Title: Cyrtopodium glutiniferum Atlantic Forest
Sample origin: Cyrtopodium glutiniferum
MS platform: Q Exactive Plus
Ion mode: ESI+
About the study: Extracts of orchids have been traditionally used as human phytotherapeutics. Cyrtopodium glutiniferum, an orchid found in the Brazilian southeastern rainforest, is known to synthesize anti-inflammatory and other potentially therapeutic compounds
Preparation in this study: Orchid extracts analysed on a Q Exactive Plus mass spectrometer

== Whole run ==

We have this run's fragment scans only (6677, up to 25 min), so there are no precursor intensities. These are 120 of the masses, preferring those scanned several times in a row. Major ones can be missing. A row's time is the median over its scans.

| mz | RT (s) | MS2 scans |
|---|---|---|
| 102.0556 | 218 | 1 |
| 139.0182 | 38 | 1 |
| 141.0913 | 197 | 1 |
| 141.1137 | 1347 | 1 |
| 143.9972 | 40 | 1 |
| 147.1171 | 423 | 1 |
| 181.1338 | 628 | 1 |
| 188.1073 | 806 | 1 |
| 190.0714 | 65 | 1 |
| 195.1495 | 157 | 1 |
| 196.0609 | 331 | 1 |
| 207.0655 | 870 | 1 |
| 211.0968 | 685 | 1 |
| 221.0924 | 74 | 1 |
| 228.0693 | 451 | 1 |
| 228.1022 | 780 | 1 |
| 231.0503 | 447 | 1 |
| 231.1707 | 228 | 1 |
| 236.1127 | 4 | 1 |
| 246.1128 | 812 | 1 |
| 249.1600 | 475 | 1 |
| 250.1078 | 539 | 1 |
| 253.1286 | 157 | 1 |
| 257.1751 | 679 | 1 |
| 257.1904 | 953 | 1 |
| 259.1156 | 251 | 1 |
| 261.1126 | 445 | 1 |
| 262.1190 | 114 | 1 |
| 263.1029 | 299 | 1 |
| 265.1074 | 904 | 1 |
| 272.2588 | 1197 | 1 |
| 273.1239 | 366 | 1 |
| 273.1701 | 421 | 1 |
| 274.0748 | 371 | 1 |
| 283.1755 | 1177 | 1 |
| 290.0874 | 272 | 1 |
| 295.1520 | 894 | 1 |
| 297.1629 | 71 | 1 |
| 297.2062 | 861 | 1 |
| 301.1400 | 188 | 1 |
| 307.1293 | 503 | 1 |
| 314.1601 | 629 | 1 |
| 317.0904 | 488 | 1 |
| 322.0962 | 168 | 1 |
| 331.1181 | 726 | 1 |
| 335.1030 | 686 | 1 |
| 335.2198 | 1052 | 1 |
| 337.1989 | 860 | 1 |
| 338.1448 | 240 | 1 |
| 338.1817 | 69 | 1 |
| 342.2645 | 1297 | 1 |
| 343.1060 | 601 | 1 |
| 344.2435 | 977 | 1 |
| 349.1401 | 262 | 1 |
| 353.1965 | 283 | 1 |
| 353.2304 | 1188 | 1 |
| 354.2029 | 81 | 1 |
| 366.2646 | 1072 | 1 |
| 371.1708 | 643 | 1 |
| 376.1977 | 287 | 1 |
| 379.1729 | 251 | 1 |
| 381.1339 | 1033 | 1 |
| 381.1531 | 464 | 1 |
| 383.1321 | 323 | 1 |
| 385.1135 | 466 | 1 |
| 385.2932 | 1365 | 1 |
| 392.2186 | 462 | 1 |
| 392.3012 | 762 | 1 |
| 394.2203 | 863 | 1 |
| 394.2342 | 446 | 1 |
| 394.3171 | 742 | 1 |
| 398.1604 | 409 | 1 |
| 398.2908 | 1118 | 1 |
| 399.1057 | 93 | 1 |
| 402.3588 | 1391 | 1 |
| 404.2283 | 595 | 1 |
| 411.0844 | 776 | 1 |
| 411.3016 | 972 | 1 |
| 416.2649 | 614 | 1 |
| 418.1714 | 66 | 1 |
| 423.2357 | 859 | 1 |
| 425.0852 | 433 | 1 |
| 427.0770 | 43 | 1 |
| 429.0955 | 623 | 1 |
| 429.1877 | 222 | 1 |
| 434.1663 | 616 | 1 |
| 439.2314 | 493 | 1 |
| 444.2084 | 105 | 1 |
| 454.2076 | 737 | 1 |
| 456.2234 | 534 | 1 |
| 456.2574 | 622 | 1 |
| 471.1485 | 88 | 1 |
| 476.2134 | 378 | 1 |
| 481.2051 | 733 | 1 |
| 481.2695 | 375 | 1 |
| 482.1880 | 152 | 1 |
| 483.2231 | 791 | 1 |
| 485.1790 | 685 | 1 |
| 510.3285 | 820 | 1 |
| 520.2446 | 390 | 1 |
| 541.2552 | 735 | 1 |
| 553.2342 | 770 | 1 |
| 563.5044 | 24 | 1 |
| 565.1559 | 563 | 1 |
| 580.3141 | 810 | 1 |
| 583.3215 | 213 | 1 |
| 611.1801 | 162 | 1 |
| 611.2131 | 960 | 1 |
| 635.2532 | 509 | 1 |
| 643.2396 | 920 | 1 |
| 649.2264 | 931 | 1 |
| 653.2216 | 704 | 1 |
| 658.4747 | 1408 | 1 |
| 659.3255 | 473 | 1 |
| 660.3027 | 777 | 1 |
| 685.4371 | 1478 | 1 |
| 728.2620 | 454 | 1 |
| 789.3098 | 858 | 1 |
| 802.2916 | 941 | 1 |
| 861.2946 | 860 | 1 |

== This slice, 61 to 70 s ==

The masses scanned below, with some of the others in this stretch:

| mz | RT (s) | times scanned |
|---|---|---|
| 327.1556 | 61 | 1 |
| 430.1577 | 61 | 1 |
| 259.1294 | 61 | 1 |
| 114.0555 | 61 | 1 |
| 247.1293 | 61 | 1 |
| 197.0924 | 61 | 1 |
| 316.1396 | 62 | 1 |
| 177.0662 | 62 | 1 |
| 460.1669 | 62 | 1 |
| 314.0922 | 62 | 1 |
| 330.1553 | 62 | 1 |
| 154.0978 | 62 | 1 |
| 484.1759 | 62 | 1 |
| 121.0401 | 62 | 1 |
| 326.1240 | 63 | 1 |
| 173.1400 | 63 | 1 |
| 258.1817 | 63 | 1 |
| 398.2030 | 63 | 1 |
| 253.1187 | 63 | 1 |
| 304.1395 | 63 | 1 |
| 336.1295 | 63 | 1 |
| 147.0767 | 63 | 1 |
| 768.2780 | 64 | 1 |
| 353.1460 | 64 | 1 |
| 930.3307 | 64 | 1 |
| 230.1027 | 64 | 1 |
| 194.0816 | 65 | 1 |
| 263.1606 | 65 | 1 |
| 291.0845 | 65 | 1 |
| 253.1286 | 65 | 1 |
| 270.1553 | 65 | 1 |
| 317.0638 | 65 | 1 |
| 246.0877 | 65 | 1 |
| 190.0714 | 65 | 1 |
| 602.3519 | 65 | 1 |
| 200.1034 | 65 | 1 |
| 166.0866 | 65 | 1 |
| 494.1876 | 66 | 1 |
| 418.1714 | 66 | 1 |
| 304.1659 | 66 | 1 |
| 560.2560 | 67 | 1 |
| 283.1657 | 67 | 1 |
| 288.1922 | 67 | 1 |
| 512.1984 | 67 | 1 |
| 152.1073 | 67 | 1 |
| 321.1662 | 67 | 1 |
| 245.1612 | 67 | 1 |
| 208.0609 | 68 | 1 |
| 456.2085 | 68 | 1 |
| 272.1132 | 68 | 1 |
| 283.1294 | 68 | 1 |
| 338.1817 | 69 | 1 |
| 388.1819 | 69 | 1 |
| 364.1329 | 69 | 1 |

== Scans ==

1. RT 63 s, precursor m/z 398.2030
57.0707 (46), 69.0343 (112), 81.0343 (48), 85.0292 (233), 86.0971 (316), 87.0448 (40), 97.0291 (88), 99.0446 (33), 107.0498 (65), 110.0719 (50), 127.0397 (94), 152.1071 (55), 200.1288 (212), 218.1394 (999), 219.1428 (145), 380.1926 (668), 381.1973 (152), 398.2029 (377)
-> Composition C16H32NO10+; not identified further.
Annotated peaks: 398.2029 C16H32NO10+ precursor; 380.1926 C16H30NO9+ (loss of H2O); 218.1394 C10H20NO4+ (loss of C6H12O6); 200.1288 C10H18NO3+ (loss of C6H14O7); 152.1071 C9H14NO+; 127.0397 C6H7O3+; 107.0498 C7H7O+; 97.0291 C5H5O2+; 87.0448 C4H7O2+; 86.0971 C5H12N+; 85.0292 C4H5O2+; 81.0343 C5H5O+; 69.0343 C4H5O+; 57.0707 C4H9+

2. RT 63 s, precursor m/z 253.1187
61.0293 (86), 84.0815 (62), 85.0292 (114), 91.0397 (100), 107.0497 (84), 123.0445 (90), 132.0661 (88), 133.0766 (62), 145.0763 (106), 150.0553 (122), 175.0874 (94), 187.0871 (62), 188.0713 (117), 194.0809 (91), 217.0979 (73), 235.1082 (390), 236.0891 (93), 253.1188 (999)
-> Composition C12H17N2O4+; not identified further.
Annotated peaks: 253.1188 C12H17N2O4+ precursor; 235.1082 C12H15N2O3+ (loss of H2O); 217.0979 C12H13N2O2+ (loss of 2 H2O); 188.0713 C11H10NO2+; 187.0871 C11H11N2O+; 175.0874 C10H11N2O+ (loss of C2H6O3); 150.0553 C8H8NO2+ (loss of C4H9NO2); 145.0763 C9H9N2+ (loss of C3H8O4); 133.0766 C8H9N2+ (loss of C4H8O4); 132.0661 C5H10NO3+ (loss of C7H7NO); 123.0445 C7H7O2+ (loss of C5H10N2O2); 107.0497 C7H7O+ (loss of C5H10N2O3); 91.0397 C3H7O3+ (loss of C9H10N2O); 85.0292 C4H5O2+ (loss of C8H12N2O2); 84.0815 C5H10N+ (loss of C7H7NO4); 61.0293 C2H5O2+ (loss of C10H12N2O2)

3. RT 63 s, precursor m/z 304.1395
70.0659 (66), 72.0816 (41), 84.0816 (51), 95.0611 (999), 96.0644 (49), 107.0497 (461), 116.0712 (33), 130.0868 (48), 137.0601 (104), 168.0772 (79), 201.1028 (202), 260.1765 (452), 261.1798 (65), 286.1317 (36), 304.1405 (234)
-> Composition C13H22NO7+; not identified further. This scan alone may not settle the call. Some main peaks are unassigned, so the spectrum may be mixed.

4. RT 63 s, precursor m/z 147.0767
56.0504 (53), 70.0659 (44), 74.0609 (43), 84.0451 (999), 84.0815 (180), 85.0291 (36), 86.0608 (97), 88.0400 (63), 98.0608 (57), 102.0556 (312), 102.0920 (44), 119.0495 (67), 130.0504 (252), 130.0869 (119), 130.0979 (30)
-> Composition C5H11N2O3+; not identified further.
Annotated peaks: 130.0504 C5H8NO3+ (loss of NH3); 102.0556 C4H8NO2+ (loss of CH3NO); 88.0400 C3H6NO2+ (loss of C2H5NO); 86.0608 C4H8NO+ (loss of CH3NO2); 84.0451 C4H6NO+ (loss of CH5NO2); 74.0609 C3H8NO+ (loss of C2H3NO2); 70.0659 C4H8N+ (loss of CH3NO3); 56.0504 C3H6N+ (loss of C2H5NO3)

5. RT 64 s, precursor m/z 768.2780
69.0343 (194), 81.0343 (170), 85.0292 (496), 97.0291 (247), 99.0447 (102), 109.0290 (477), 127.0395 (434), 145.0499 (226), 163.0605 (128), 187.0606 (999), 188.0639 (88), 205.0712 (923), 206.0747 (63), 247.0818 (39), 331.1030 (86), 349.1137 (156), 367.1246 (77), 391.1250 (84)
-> Tentatively CC(=O)OCC1OC(O)C(O)C(OC2OC(CO)C(O)C(OC3OC(CO)C(O)C(OC(C)=O)C3OC3OC(CO)C(O)C(O)C3O)C2O)C1O or a related isomer (C28H46O23, [M+NH4]+).
Annotated peaks: 391.1250 C16H23O11+; 367.1246 C14H23O11+; 349.1137 C14H21O10+; 205.0712 C8H13O6+; 187.0606 C8H11O5+; 163.0605 C6H11O5+; 145.0499 C6H9O4+; 127.0395 C6H7O3+; 109.0290 C6H5O2+; 99.0447 C5H7O2+; 97.0291 C5H5O2+; 85.0292 C4H5O2+; 81.0343 C5H5O+; 69.0343 C4H5O+

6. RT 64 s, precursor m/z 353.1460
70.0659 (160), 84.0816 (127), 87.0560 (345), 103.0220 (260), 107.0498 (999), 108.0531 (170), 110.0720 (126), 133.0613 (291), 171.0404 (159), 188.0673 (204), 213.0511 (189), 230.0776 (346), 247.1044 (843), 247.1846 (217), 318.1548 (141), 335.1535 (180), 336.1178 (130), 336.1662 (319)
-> Best ion formula, uncertain: C15H21N4O6+.
Annotated peaks: 247.1044 C8H15N4O5+ (loss of C7H6O); 230.0776 C8H12N3O5+ (loss of C7H9NO); 213.0511 C8H9N2O5+ (loss of C7H12N2O); 188.0673 C6H10N3O4+ (loss of C9H11NO2); 171.0404 C6H7N2O4+ (loss of C9H14N2O2); 133.0613 C4H9N2O3+; 110.0720 C5H8N3+; 107.0498 C7H7O+; 87.0560 C3H7N2O+; 84.0816 C5H10N+; 70.0659 C4H8N+

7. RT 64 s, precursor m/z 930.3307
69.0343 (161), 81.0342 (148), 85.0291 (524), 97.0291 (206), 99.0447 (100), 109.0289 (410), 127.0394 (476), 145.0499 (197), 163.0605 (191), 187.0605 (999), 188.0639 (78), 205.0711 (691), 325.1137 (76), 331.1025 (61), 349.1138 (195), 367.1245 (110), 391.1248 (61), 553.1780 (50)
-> C34H60NO28+; most likely C34H56O28 as [M+NH4]+. No structure assigned. Likely class: Organooxygen compounds.
Annotated peaks: 553.1780 C22H33O16+; 391.1248 C16H23O11+; 367.1245 C14H23O11+; 349.1138 C14H21O10+; 325.1137 C12H21O10+; 205.0711 C8H13O6+; 187.0605 C8H11O5+; 163.0605 C6H11O5+; 145.0499 C6H9O4+; 127.0394 C6H7O3+; 109.0289 C6H5O2+; 99.0447 C5H7O2+; 97.0291 C5H5O2+; 85.0291 C4H5O2+; 81.0342 C5H5O+; 69.0343 C4H5O+

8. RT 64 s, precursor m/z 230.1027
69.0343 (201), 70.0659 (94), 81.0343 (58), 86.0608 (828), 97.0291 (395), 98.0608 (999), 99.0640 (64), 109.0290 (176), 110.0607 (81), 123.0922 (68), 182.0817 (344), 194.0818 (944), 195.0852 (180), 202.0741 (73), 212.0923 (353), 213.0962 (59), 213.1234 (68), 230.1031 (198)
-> Composition C10H16NO5+; not identified further.
Annotated peaks: 230.1031 C10H16NO5+ precursor; 212.0923 C10H14NO4+ (loss of H2O); 194.0818 C10H12NO3+ (loss of 2 H2O); 182.0817 C9H12NO3+ (loss of CH4O2); 110.0607 C6H8NO+ (loss of C4H8O4); 109.0290 C6H5O2+ (loss of C4H11NO3); 98.0608 C5H8NO+ (loss of C5H8O4); 97.0291 C5H5O2+ (loss of C5H11NO3); 86.0608 C4H8NO+ (loss of C6H8O4); 81.0343 C5H5O+ (loss of C5H11NO4); 70.0659 C4H8N+ (loss of C6H8O5); 69.0343 C4H5O+ (loss of C6H11NO4)

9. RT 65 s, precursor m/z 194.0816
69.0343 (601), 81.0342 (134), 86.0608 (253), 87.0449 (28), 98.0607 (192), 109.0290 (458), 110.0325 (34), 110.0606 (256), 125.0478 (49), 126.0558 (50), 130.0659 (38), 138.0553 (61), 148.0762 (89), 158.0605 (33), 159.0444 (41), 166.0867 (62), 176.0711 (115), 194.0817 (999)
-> Composition C10H12NO3+; not identified further. May be an in-source fragment.
Annotated peaks: 194.0817 C10H12NO3+ precursor; 176.0711 C10H10NO2+ (loss of H2O); 166.0867 C9H12NO2+ (loss of CO); 159.0444 C10H7O2+ (loss of H2O + NH3); 158.0605 C10H8NO+ (loss of 2 H2O); 148.0762 C9H10NO+ (loss of CH2O2); 138.0553 C7H8NO2+ (loss of C3H4O); 130.0659 C9H8N+ (loss of CH2O2 + H2O); 126.0558 C6H8NO2+ (loss of C4H4O); 110.0606 C6H8NO+ (loss of C4H4O2); 109.0290 C6H5O2+ (loss of C4H7NO); 98.0607 C5H8NO+ (loss of C5H4O2); 87.0449 C4H7O2+ (loss of C6H5NO); 86.0608 C4H8NO+ (loss of C6H4O2); 81.0342 C5H5O+ (loss of C5H7NO2); 69.0343 C4H5O+ (loss of C6H7NO2)

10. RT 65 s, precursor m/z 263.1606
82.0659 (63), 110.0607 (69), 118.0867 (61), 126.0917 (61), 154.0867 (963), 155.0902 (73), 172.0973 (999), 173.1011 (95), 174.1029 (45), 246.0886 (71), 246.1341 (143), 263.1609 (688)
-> C11H23N2O5+; most likely C11H22N2O5 as [M+H]+. No structure assigned.
Annotated peaks: 263.1609 C11H23N2O5+ precursor; 246.1341 C11H20NO5+ (loss of NH3); 172.0973 C8H14NO3+ (loss of C3H9NO2); 154.0867 C8H12NO2+; 126.0917 C7H12NO+ (loss of C4H11NO4); 118.0867 C5H12NO2+ (loss of C6H11NO3); 110.0607 C6H8NO+; 82.0659 C5H8N+ (loss of C6H15NO5)

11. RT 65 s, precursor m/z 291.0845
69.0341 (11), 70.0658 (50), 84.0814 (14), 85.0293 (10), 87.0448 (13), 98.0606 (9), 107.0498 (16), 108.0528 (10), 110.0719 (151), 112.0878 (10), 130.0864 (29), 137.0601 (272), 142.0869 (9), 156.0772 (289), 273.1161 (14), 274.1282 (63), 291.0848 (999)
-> Small ions: 156.0772 C6H10N3O2+, 110.0719 C5H8N3+, 107.0498 C7H7O+, 70.0658 C4H8N+.

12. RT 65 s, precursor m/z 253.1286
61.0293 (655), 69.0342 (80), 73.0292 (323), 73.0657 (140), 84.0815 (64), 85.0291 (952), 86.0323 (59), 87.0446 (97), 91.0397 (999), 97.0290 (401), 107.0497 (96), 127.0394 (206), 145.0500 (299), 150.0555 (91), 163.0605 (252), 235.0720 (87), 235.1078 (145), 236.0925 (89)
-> C10H21O7+; most likely C10H20O7 as [M+H]+. No structure assigned.
Annotated peaks: 163.0605 C6H11O5+ (loss of C4H10O2); 127.0394 C6H7O3+; 107.0497 C7H7O+; 97.0290 C5H5O2+; 91.0397 C3H7O3+ (loss of C7H14O4); 87.0446 C4H7O2+ (loss of C6H14O5); 85.0291 C4H5O2+; 73.0657 C4H9O+ (loss of C6H12O6); 73.0292 C3H5O2+ (loss of C7H16O5); 69.0342 C4H5O+; 61.0293 C2H5O2+ (loss of C8H16O5)

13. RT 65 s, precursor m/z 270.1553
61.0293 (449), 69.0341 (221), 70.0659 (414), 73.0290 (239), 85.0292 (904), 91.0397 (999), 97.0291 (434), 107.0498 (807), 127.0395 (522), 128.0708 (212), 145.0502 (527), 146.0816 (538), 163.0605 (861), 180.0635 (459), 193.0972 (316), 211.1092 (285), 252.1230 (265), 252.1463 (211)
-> Elutes with scan 12, and the two masses fit one molecule, C10H20O7, as [M+H]+ there and [M+NH4]+ here. The ion is then C10H24NO7+.
Annotated peaks: 252.1463 C10H22NO6+ (loss of H2O); 145.0502 C6H9O4+; 127.0395 C6H7O3+; 107.0498 C7H7O+; 97.0291 C5H5O2+; 91.0397 C3H7O3+ (loss of C7H17NO4); 85.0292 C4H5O2+; 73.0290 C3H5O2+; 69.0341 C4H5O+; 61.0293 C2H5O2+

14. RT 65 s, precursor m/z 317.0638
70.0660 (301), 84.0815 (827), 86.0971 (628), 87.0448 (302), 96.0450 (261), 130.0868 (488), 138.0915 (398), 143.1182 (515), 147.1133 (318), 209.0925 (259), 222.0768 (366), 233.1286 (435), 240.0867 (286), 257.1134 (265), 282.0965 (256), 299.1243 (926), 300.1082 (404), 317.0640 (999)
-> Small ions: 147.1133 C6H15N2O2+, 130.0868 C6H12NO2+, 96.0450 C5H6NO+, 87.0448 C4H7O2+, 86.0971 C5H12N+, 84.0815 C5H10N+, 70.0660 C4H8N+.

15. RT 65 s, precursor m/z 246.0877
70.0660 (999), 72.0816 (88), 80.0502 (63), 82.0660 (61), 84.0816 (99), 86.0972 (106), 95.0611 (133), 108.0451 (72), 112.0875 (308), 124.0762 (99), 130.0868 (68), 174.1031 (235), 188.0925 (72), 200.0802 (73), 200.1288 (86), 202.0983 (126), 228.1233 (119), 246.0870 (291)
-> Best ion formula, uncertain: C12H12N3O3+.
Annotated peaks: 246.0870 C12H12N3O3+ precursor; 202.0983 C11H12N3O+ (loss of CO2); 174.1031 C10H12N3+ (loss of C2O3); 108.0451 C6H6NO+ (loss of C6H6N2O2); 95.0611 C5H7N2+ (loss of C7H5NO3); 82.0660 C5H8N+ (loss of C7H4N2O3); 80.0502 C5H6N+ (loss of C7H6N2O3); 70.0660 C4H8N+ (loss of C8H4N2O3)

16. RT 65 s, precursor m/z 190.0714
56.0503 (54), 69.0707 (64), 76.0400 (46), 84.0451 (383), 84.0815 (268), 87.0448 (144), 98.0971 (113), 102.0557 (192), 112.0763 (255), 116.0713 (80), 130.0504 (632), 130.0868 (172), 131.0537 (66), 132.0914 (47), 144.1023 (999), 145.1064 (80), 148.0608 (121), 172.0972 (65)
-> Tentatively N-acetyl-dl-glutamic acid, CC(=O)NC(CCC(=O)O)C(=O)O (C7H11NO5, [M+H]+).
Chance of each structure for C7H11NO5 [M+H]+: N-acetyl-dl-glutamic acid, CC(=O)NC(CCC(=O)O)C(=O)O 0.54; other 0.46
Annotated peaks: 148.0608 C5H10NO4+ (loss of C2H2O); 130.0504 C5H8NO3+ (loss of C2H4O2); 116.0713 C5H10NO2+ (loss of C2H2O3); 112.0763 C6H10NO+ (loss of CH2O4); 102.0557 C4H8NO2+ (loss of C3H4O3); 87.0448 C4H7O2+ (loss of C3H5NO3); 84.0815 C5H10N+ (loss of C2H2O5); 84.0451 C4H6NO+ (loss of C3H6O4); 76.0400 C2H6NO2+ (loss of C5H6O3); 69.0707 C5H9+ (loss of C2H3NO5); 56.0503 C3H6N+ (loss of C4H6O5)

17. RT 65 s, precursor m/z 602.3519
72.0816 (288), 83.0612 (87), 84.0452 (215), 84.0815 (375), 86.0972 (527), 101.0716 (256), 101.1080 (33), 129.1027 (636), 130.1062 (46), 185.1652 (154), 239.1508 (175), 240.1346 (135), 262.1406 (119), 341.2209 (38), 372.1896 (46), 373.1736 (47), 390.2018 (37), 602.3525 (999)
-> C26H48N7O9+; most likely C26H47N7O9 as [M+H]+. No structure assigned.
Chance of each structure for C26H47N7O9 [M+H]+: CCC(C)C(N)C(=O)NC(C(=O)NC(CCC(N)=O)C(=O)NC(CCCCN)C(=O)NC(CC(=O)O)C(=O)O)C(C)C (in silico) 0.12; other 0.88
Annotated peaks: 602.3525 C26H48N7O9+ precursor; 373.1736 C15H25N4O7+; 372.1896 C15H26N5O6+; 341.2209 C16H29N4O4+; 262.1406 C10H20N3O5+; 185.1652 C10H21N2O+; 129.1027 C6H13N2O+; 101.1080 C5H13N2+; 101.0716 C4H9N2O+; 86.0972 C5H12N+; 84.0815 C5H10N+; 84.0452 C4H6NO+; 83.0612 C4H7N2+; 72.0816 C4H10N+

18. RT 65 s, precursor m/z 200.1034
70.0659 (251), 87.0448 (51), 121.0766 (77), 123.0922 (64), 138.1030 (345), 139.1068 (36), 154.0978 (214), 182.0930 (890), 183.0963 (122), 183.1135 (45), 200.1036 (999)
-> Composition C8H14N3O3+; not identified further.
Annotated peaks: 200.1036 C8H14N3O3+ precursor; 182.0930 C8H12N3O2+ (loss of H2O); 154.0978 C7H12N3O+ (loss of CH2O2); 138.1030 C7H12N3+ (loss of CH2O3); 123.0922 C7H11N2+ (loss of CH3NO3); 121.0766 C7H9N2+ (loss of CH5NO3); 87.0448 C4H7O2+ (loss of C4H7N3O); 70.0659 C4H8N+ (loss of C4H6N2O3)

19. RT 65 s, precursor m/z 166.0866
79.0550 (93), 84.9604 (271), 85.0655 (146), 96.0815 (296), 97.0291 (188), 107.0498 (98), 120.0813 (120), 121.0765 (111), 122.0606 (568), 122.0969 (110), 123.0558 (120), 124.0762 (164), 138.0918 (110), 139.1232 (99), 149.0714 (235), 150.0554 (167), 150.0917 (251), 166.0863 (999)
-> Composition C9H12NO2+; not identified further.
Annotated peaks: 166.0863 C9H12NO2+ precursor; 150.0554 C8H8NO2+ (loss of CH4); 138.0918 C8H12NO+ (loss of CO); 124.0762 C7H10NO+ (loss of C2H2O); 122.0969 C8H12N+ (loss of CO2); 122.0606 C7H8NO+ (loss of C2H4O); 120.0813 C8H10N+ (loss of CH2O2); 107.0498 C7H7O+ (loss of C2H5NO); 97.0291 C5H5O2+ (loss of C4H7N); 96.0815 C6H10N+ (loss of C3H2O2); 85.0655 C5H9O+ (loss of C4H3NO); 79.0550 C6H7+ (loss of C3H5NO2)

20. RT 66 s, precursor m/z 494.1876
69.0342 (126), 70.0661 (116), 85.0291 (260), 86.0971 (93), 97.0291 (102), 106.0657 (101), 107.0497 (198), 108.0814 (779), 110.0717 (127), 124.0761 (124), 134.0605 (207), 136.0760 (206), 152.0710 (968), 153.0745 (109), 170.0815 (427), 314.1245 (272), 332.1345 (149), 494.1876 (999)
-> C20H32NO13+; most likely C20H31NO13 as [M+H]+. No structure assigned.
Chance of each structure for C20H31NO13 [M+H]+: Cc1ncc(COC2OC(CO)C(OC3OC(CO)C(O)C(O)C3O)C(O)C2O)c(CO)c1O 0.10; Cc1ncc(COC2(COC3(CO)OC(CO)C(O)C3O)OC(CO)C(O)C2O)c(CO)c1O 0.06; Cc1ncc(CO)c(COC2OC(COC3OC(CO)C(O)C(O)C3O)C(O)C(O)C2O)c1O 0.05; Cc1ncc(COC2OC(CO)C(O)C(O)C2O)c(COC2OC(CO)C(O)C(O)C2O)c1O (in silico) 0.05; other 0.74
Annotated peaks: 494.1876 C20H32NO13+ precursor; 314.1245 C14H20NO7+ (loss of C6H12O6); 170.0815 C8H12NO3+; 152.0710 C8H10NO2+; 136.0760 C8H10NO+; 134.0605 C8H8NO+; 124.0761 C7H10NO+; 108.0814 C7H10N+; 107.0497 C7H7O+; 106.0657 C7H8N+; 97.0291 C5H5O2+; 86.0971 C5H12N+; 85.0291 C4H5O2+; 70.0661 C4H8N+; 69.0342 C4H5O+

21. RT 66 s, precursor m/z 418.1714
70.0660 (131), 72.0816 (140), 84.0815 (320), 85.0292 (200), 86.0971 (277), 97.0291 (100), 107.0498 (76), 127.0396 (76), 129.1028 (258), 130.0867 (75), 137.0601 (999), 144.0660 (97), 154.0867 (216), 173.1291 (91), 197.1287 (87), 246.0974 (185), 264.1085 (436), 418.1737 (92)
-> C18H28NO10+; most likely C18H27NO10 as [M+H]+. No structure assigned.
Annotated peaks: 418.1737 C18H28NO10+ precursor; 264.1085 C10H18NO7+ (loss of C8H10O3); 154.0867 C8H12NO2+; 144.0660 C6H10NO3+; 137.0601 C8H9O2+; 130.0867 C6H12NO2+; 127.0396 C6H7O3+; 107.0498 C7H7O+; 97.0291 C5H5O2+; 86.0971 C5H12N+; 85.0292 C4H5O2+; 84.0815 C5H10N+; 72.0816 C4H10N+; 70.0660 C4H8N+

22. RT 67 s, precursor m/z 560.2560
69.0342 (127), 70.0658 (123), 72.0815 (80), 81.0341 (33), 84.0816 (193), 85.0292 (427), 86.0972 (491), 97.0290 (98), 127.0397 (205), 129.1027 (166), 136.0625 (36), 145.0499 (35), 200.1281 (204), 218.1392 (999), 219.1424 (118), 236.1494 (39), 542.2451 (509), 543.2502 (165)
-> C22H42NO15+; most likely C22H41NO15 as [M+H]+. No structure assigned. Likely class: Organooxygen compounds.
Annotated peaks: 218.1392 C10H20NO4+; 127.0397 C6H7O3+; 97.0290 C5H5O2+; 86.0972 C5H12N+; 85.0292 C4H5O2+; 84.0816 C5H10N+; 72.0815 C4H10N+; 70.0658 C4H8N+; 69.0342 C4H5O+

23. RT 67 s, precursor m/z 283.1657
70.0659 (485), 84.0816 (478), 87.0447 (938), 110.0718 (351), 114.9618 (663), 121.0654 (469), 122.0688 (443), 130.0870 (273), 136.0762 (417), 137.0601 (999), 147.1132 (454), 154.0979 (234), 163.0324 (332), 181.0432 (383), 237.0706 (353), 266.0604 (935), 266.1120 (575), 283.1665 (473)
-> C14H23N2O4+; most likely C14H22N2O4 as [M+H]+. No structure assigned. This scan alone may not settle the call.
Chance of each structure for C14H22N2O4 [M+H]+: COc1cc(CNCCCCC(N)C(=O)O)ccc1O 0.14; COc1cc(CNC(CCCCN)C(=O)O)ccc1O 0.08; other 0.78
Annotated peaks: 283.1665 C14H23N2O4+ precursor; 147.1132 C6H15N2O2+ (loss of C8H8O2); 137.0601 C8H9O2+ (loss of C6H14N2O2); 136.0762 C8H10NO+ (loss of C6H13NO3); 130.0870 C6H12NO2+ (loss of C8H11NO2); 121.0654 C8H9O+ (loss of C6H14N2O3); 87.0447 C4H7O2+ (loss of C10H16N2O2); 84.0816 C5H10N+ (loss of C9H13NO4); 70.0659 C4H8N+

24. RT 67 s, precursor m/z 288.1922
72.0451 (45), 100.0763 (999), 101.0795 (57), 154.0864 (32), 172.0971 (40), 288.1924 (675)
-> Composition C13H26N3O4+; not identified further.
Annotated peaks: 288.1924 C13H26N3O4+ precursor; 172.0971 C8H14NO3+ (loss of C5H12N2O); 100.0763 C5H10NO+ (loss of C8H16N2O3); 72.0451 C3H6NO+

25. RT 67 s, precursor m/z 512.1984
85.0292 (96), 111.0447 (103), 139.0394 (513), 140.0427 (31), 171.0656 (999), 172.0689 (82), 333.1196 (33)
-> C20H34NO14+; most likely C20H30O14 as [M+NH4]+. No structure assigned. Likely class: Organooxygen compounds.
Annotated peaks: 171.0656 C8H11O4+; 139.0394 C7H7O3+; 111.0447 C6H7O2+; 85.0292 C4H5O2+

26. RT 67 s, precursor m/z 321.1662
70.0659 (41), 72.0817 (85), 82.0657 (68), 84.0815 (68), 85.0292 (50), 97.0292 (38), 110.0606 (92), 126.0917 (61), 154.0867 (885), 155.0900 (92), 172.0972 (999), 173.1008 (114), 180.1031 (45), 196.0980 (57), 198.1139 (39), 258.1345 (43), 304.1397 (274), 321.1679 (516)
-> Composition C13H25N2O7+; not identified further.
Annotated peaks: 321.1679 C13H25N2O7+ precursor; 258.1345 C12H20NO5+ (loss of CH5NO2); 196.0980 C10H14NO3+; 180.1031 C10H14NO2+; 172.0972 C8H14NO3+ (loss of C5H11NO4); 154.0867 C8H12NO2+ (loss of C5H13NO5); 126.0917 C7H12NO+ (loss of C6H13NO6); 110.0606 C6H8NO+; 85.0292 C4H5O2+; 84.0815 C5H10N+; 82.0657 C5H8N+; 72.0817 C4H10N+; 70.0659 C4H8N+

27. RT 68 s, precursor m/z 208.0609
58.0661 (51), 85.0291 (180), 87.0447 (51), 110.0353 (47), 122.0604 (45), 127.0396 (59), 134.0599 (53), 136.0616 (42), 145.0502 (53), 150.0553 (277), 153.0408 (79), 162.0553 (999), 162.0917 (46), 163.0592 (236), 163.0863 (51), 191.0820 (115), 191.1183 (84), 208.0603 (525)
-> C10H10NO4+; most likely C10H9NO4 as [M+H]+. No structure assigned.
Annotated peaks: 208.0603 C10H10NO4+ precursor; 162.0553 C9H8NO2+ (loss of CH2O2); 150.0553 C8H8NO2+ (loss of C2H2O2); 134.0599 C8H8NO+ (loss of C2H2O3); 127.0396 C6H7O3+ (loss of C4H3NO); 122.0604 C7H8NO+ (loss of C3H2O3); 87.0447 C4H7O2+ (loss of C6H3NO2); 85.0291 C4H5O2+ (loss of C6H5NO2)

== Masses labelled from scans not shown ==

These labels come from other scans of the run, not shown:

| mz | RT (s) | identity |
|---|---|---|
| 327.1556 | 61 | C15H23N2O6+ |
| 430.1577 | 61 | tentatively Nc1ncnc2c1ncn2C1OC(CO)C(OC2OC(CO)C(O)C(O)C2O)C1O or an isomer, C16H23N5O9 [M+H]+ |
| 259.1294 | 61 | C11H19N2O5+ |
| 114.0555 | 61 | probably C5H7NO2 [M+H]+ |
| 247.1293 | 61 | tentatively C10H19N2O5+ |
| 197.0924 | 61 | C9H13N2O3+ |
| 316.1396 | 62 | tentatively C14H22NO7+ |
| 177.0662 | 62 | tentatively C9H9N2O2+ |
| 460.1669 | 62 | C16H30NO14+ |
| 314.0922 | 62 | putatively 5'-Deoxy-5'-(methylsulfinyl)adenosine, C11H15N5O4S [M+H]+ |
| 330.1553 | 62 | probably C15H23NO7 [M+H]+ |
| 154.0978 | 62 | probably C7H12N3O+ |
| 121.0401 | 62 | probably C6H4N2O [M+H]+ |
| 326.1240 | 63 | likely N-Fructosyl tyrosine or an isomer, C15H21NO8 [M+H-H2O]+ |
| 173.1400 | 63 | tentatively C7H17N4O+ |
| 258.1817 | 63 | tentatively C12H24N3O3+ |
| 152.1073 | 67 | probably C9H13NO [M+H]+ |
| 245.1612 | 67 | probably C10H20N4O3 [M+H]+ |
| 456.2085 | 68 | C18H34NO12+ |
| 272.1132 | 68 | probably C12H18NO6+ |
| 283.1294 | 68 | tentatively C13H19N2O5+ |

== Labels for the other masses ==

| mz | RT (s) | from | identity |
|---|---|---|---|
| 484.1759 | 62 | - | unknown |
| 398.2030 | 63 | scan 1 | C16H32NO10+ |
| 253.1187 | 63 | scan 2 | C12H17N2O4+ |
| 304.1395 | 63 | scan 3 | probably C13H22NO7+ (the spectrum may be mixed) |
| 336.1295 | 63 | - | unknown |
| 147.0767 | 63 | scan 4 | C5H11N2O3+ |
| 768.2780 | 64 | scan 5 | tentatively CC(=O)OCC1OC(O)C(O)C(OC2OC(CO)C(O)C(OC3OC(CO)C(O)C(OC(C)=O)C3OC3OC(CO)C(O)C(O)C3O)C2O)C1O or an isomer, C28H46O23 [M+NH4]+ |
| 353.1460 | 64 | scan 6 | tentatively C15H21N4O6+ |
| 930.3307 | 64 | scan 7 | probably C34H56O28 [M+NH4]+ |
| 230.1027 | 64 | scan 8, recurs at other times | C10H16NO5+ (perhaps background, or a peak's tail) |
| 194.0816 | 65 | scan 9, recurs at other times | C10H12NO3+ (perhaps background, or a peak's tail) |
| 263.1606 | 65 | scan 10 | probably C11H22N2O5 [M+H]+ |
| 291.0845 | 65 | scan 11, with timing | probably [M+K]+ of the molecule that gives 253.1286 (C10H20O7) |
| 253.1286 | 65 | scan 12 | probably C10H20O7 [M+H]+ |
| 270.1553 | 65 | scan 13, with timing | probably [M+NH4]+ of the molecule that gives 253.1286 (C10H20O7) |
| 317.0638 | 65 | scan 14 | unknown |
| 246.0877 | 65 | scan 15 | tentatively C12H12N3O3+ |
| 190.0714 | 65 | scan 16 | tentatively N-acetyl-dl-glutamic acid, C7H11NO5 [M+H]+ |
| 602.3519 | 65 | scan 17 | probably C26H47N7O9 [M+H]+ |
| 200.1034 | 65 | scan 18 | C8H14N3O3+ |
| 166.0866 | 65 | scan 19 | C9H12NO2+ |
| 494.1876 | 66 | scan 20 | probably C20H31NO13 [M+H]+ |
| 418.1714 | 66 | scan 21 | probably C18H27NO10 [M+H]+ |
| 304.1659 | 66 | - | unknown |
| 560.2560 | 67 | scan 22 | probably C22H41NO15 [M+H]+ |
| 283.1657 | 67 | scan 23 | probably C14H22N2O4 [M+H]+ |
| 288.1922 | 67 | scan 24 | C13H26N3O4+ |
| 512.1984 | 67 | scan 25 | probably C20H30O14 [M+NH4]+ |
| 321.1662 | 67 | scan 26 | C13H25N2O7+ |
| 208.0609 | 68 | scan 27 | probably C10H9NO4 [M+H]+ |
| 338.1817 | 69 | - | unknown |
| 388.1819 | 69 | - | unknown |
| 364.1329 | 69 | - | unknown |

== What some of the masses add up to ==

- At 65 s, 3 masses probably come from one molecule, C10H20O7: 253.1286 [M+H]+, 270.1553 [M+NH4]+ and 291.0845 [M+K]+.